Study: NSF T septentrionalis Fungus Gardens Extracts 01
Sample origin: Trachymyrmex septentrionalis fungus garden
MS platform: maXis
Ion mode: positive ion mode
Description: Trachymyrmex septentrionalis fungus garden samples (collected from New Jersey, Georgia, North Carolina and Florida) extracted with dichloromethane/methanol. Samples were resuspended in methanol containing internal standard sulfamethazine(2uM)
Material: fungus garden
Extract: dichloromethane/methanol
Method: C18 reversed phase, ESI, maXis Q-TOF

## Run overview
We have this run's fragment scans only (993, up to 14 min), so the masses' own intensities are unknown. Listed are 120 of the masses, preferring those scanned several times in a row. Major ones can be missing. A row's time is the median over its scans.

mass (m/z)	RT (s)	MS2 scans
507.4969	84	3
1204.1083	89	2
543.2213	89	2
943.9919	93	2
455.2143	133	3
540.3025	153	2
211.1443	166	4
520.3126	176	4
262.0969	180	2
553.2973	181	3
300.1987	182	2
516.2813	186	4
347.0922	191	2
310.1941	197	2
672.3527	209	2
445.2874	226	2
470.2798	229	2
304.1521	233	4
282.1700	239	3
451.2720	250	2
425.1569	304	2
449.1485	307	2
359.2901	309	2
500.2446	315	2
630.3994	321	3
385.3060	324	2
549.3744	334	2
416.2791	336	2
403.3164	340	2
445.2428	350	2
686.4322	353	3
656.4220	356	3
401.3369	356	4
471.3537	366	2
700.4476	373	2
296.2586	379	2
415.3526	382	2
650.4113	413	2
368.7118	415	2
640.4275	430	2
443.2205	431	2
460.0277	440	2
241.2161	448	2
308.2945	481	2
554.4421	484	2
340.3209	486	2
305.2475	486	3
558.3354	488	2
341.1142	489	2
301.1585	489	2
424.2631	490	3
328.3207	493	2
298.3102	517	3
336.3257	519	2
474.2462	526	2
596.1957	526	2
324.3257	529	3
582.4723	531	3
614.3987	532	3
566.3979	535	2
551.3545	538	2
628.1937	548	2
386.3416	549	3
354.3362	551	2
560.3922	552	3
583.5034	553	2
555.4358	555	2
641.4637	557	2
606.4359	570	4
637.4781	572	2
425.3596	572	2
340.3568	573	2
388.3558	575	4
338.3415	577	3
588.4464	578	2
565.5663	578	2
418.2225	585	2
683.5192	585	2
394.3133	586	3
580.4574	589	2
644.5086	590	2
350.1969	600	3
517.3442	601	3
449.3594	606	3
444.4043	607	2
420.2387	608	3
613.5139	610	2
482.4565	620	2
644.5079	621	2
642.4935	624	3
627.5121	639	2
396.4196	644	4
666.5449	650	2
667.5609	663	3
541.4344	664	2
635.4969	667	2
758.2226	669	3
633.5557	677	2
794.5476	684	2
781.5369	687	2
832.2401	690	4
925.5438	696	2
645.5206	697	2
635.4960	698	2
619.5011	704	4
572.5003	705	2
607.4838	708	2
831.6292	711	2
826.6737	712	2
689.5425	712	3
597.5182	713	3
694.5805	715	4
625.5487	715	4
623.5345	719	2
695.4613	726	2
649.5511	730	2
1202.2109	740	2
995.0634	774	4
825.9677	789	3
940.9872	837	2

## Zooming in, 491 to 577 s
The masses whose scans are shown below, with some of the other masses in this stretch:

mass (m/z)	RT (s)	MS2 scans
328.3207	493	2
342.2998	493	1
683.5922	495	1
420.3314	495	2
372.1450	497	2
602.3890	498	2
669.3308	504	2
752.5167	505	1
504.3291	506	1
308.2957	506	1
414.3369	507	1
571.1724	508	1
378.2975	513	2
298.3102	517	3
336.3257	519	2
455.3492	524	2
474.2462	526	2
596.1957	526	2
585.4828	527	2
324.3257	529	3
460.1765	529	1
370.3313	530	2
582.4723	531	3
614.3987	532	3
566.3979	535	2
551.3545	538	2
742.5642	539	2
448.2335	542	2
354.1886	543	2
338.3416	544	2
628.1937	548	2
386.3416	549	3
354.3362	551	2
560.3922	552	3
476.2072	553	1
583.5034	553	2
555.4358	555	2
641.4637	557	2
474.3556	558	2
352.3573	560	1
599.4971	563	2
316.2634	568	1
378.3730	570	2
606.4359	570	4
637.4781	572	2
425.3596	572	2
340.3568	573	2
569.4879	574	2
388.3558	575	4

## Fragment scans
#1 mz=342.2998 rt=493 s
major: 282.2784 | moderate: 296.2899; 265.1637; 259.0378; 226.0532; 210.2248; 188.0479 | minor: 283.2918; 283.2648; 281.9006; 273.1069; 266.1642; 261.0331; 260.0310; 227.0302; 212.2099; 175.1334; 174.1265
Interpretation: Ion formula C20H40NO3+; adduct and structure open.
Candidates for C20H39NO3 [M+H]+, with the chance of each: 2-(hexadecanoylamino)ethyl acetate, CCCCCCCCCCCCCCCC(=O)NCCOC(C)=O: 0.09; not listed: 0.91
Assigned peaks: 175.1334: C9H19O3+ (loss of C11H21N); 282.2784: C18H36NO+ (loss of C2H4O2)

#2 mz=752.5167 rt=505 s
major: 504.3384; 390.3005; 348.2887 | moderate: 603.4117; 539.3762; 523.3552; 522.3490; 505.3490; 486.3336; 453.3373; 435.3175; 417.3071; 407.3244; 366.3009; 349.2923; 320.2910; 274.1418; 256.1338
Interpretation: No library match. No confident formula.

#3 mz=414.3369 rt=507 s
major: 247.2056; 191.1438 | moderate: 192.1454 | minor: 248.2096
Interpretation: C27H44NO2+; most likely C27H40O2 as [M+NH4]+. No structure assigned. Likely class: Benzene and substituted derivatives.
Assigned peaks: 191.1438: C13H19O+; 247.2056: C17H27O+ (loss of C10H17NO)

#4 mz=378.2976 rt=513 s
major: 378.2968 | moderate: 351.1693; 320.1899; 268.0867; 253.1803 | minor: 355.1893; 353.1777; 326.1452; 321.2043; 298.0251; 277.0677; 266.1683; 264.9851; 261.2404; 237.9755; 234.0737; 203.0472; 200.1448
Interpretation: Tentative composition C21H41NNaO3+. This ion alone may not settle the call.

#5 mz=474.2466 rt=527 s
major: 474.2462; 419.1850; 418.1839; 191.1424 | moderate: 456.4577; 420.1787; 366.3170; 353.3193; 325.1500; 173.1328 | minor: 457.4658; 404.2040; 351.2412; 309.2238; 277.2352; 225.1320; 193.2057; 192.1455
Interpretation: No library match. No confident formula. Neutral losses: C4H8 to 418.1839.

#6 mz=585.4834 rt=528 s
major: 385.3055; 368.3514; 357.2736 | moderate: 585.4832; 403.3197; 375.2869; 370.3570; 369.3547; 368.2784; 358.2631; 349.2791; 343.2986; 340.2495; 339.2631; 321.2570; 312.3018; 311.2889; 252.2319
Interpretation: Tentative composition C33H65N2O6+.
Assigned peaks: 252.2319: C16H30NO+; 321.2570: C24H33+; 339.2631: C19H35N2O3+; 340.2495: C19H34NO4+; 357.2736: C19H37N2O4+; 368.2784: C21H38NO4+; 368.3514: C23H46NO2+; 385.3055: C21H41N2O4+; 585.4832: precursor

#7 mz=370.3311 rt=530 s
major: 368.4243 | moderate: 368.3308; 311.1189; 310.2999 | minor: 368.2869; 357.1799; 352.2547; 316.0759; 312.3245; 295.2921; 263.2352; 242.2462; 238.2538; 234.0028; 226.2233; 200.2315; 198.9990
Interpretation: Tentative composition C22H44NO3+. Some main peaks are unassigned, so the spectrum may be mixed.

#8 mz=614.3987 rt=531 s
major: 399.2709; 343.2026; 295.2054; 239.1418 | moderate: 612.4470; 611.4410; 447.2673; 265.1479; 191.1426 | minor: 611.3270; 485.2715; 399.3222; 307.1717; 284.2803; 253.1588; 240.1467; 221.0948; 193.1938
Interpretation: Tentative composition C43H52NO2+. A better scan would help confirm this.
Assigned peaks: 191.1426: C13H19O+; 221.0948: C16H13O+; 239.1418: C17H19O+; 253.1588: C18H21O+; 295.2054: C21H27O+; 447.2673: C33H35O+ (loss of C10H17NO)

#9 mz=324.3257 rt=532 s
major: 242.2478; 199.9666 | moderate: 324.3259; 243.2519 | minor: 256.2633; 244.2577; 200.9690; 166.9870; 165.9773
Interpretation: C21H42NO+; most likely C21H41NO as [M+H]+. No structure assigned.

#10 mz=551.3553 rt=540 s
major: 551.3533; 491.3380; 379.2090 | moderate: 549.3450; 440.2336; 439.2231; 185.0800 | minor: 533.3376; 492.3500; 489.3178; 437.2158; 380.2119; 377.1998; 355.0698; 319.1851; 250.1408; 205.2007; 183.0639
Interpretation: Tentative composition C29H52NaO8+.
Assigned peaks: 185.0800: C9H13O4+; 379.2090: C19H32NaO6+ (loss of C10H20O2); 437.2158: C21H34NaO8+ (loss of C8H18); 489.3178: C27H46NaO6+ (loss of C2H6O2); 491.3380: C29H47O6+; 551.3533: precursor

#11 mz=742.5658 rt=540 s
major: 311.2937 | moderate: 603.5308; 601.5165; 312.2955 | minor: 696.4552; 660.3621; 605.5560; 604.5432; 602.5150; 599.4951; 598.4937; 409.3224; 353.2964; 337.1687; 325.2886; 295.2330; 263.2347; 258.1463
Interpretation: Tentatively CCCCCCCCCCCCCCCCCC(=O)OCCOCCOCCOCCOCCOCCOCCOCCOCCOCCO or a related isomer (C38H76O12, [M+NH4]+).
Assigned peaks: 311.2937: C20H39O2+

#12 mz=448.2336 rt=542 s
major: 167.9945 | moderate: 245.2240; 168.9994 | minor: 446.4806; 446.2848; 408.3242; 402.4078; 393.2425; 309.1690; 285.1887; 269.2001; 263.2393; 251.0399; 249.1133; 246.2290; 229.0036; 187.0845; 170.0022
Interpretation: Tentative composition C25H38NO2S2+. A better scan would help confirm this.

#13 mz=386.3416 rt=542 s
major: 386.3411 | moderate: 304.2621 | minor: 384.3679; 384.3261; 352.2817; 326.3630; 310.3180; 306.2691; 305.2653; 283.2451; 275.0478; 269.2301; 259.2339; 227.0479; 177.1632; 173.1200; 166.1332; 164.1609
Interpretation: Tentative composition C26H44NO+. A better scan would help confirm this.
Assigned peaks: 177.1632: C13H21+; 304.2621: C20H34NO+ (loss of C6H10); 386.3411: precursor

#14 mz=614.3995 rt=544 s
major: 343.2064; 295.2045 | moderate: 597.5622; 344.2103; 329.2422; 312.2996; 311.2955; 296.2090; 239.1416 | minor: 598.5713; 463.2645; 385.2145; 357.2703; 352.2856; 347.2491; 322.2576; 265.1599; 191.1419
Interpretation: Tentative composition C43H52NO2+.
Assigned peaks: 191.1419: C13H19O+; 239.1416: C17H19O+; 295.2045: C21H27O+; 311.2955: C20H39O2+; 343.2064: C25H27O+; 385.2145: C27H29O2+; 463.2645: C33H35O2+ (loss of C10H17N)

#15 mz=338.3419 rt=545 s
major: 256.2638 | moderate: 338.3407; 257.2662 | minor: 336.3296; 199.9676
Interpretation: Tentatively N-cyclohexylhexadecanamide, CCCCCCCCCCCCCCCC(=O)NC1CCCCC1 or a related isomer (C22H43NO, [M+H]+). A better scan would help confirm this.
Assigned peaks: 256.2638: C16H34NO+ (loss of C6H10); 338.3407: precursor

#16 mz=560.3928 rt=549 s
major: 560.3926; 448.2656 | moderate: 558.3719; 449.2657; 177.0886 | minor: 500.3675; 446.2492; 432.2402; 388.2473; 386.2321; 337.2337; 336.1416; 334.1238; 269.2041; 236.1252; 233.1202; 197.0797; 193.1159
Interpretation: C31H55NNaO6+; most likely C31H55NO6 as [M+Na]+. No structure assigned. A better scan would help confirm this.
Assigned peaks: 177.0886: C9H14NaO2+; 197.0797: C10H13O4+; 236.1252: C11H19NNaO3+; 336.1416: C15H23NNaO6+; 337.2337: C18H34NaO4+; 388.2473: C21H35NNaO4+ (loss of C10H20O2); 446.2492: C23H37NNaO6+ (loss of C8H18); 448.2656: C23H39NNaO6+ (loss of C8H16); 560.3926: precursor

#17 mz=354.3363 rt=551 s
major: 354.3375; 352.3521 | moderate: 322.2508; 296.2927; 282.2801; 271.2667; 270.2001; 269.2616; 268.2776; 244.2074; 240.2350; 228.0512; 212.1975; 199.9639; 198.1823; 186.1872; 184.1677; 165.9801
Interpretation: Tentative composition C22H44NO2+. Some main peaks are unassigned, so the spectrum may be mixed.

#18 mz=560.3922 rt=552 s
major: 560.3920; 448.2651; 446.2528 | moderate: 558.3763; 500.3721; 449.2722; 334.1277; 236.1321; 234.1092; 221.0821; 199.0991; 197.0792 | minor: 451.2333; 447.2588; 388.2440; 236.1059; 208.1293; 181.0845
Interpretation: C31H55NNaO6+; most likely C31H55NO6 as [M+Na]+. No structure assigned. A better scan would help confirm this.
Assigned peaks: 197.0792: C8H14NaO4+; 199.0991: C13H13NO+•; 234.1092: C11H17NNaO3+; 236.1059: C16H14NO+; 388.2440: C21H35NNaO4+ (loss of C10H20O2); 446.2528: C23H37NNaO6+ (loss of C8H18); 448.2651: C23H39NNaO6+ (loss of C8H16); 449.2722: C23H40NNaO6+•; 560.3920: precursor

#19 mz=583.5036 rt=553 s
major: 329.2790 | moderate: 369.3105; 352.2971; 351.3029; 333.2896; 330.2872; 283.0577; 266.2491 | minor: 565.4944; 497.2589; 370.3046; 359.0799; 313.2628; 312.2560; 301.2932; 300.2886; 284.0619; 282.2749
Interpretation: Tentative composition C34H67N2O5+.
Candidates for C34H66N2O5 [M+H]+, with the chance of each: 5-amino-2-(8-tridecanoyloxyhexadecanoylamino)pentanoic acid, CCCCCCCCCCCCC(=O)OC(CCCCCCCC)CCCCCCC(=O)NC(CCCN)C(=O)O: 0.13; not listed: 0.87
Assigned peaks: 300.2886: C18H38NO2+; 313.2628: C21H33N2+; 329.2790: C18H37N2O3+; 369.3105: C21H41N2O3+; 565.4944: C34H65N2O4+ (loss of H2O)

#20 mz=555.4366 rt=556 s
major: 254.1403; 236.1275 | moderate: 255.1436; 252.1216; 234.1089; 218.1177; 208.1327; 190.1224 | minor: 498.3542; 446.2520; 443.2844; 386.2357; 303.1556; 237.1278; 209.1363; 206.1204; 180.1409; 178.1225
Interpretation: Appears at about the same time as scan 16, and together they fit one molecule, C31H55NO6, as [M+Na]+ there and [M+NH4]+ here. So this ion is probably C31H59N2O6+.
Assigned peaks: 178.1225: C11H16NO+; 190.1224: C12H16NO+; 208.1327: C12H18NO2+; 218.1177: C13H16NO2+; 236.1275: C13H18NO3+; 237.1278: C17H17O+; 252.1216: C13H18NO4+; 254.1403: C16H18N2O+•; 303.1556: C13H23N2O6+

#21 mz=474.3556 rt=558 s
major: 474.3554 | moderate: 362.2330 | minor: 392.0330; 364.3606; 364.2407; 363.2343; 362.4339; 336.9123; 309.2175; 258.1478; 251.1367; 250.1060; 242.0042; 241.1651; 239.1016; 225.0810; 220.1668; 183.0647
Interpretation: Tentative composition C29H48NO4+. A better scan would help confirm this.

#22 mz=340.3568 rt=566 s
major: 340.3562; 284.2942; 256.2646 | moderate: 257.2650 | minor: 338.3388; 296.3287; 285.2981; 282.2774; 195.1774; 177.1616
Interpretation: Tentative composition C22H46NO+. The call may need more than this one scan.

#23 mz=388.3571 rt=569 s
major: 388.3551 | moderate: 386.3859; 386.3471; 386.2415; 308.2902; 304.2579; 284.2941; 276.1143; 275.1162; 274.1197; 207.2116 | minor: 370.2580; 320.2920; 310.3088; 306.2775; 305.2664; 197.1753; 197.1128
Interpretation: Tentative composition C26H46NO+.

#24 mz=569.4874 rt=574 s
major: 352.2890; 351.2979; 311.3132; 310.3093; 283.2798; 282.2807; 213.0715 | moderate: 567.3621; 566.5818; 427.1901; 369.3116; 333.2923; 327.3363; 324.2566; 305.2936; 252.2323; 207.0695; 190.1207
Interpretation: Tentative composition C33H65N2O5+.

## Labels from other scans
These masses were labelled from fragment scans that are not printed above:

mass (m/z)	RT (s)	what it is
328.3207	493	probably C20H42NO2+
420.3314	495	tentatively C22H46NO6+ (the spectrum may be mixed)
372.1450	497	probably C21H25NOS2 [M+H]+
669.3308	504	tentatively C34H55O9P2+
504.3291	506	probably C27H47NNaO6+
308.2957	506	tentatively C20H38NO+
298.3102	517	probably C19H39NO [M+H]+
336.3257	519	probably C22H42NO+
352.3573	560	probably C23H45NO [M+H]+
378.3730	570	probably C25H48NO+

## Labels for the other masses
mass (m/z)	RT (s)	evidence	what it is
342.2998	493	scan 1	C20H40NO3+
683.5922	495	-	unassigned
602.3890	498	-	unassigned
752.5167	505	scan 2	unassigned
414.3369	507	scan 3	probably C27H40O2 [M+NH4]+
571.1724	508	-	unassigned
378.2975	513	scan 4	tentatively C21H41NNaO3+
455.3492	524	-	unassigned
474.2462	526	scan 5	unassigned
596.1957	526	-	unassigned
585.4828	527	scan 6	tentatively C33H65N2O6+
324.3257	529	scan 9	probably C21H41NO [M+H]+
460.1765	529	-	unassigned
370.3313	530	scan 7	tentatively C22H44NO3+ (the spectrum may be mixed)
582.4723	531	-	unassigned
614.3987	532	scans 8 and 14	tentatively C43H52NO2+
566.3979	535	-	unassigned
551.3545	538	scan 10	tentatively C29H52NaO8+
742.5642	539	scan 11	tentatively CCCCCCCCCCCCCCCCCC(=O)OCCOCCOCCOCCOCCOCCOCCOCCOCCOCCO or an isomer, C38H76O12 [M+NH4]+, usually a lab contaminant
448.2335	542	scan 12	tentatively C25H38NO2S2+
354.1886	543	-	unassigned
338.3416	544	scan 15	tentatively N-cyclohexylhexadecanamide or an isomer, C22H43NO [M+H]+, usually a lab contaminant
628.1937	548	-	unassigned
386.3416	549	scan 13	tentatively C26H44NO+
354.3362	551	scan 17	tentatively C22H44NO2+ (the spectrum may be mixed)
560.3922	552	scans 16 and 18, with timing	probably [M+Na]+ of the molecule that gives 555.4358 (C31H55NO6)
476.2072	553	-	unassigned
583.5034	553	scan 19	tentatively C34H67N2O5+
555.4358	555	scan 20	probably C31H55NO6 [M+NH4]+
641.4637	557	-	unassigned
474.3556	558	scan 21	tentatively C29H48NO4+
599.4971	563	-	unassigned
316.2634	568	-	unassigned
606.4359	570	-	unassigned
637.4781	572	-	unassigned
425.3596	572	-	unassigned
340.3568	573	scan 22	tentatively C22H46NO+
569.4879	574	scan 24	tentatively C33H65N2O5+
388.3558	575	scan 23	tentatively C26H46NO+

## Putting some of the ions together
- At 555 s, 2 masses probably come from one molecule, C31H55NO6: 555.4358 [M+NH4]+ and 560.3922 [M+Na]+.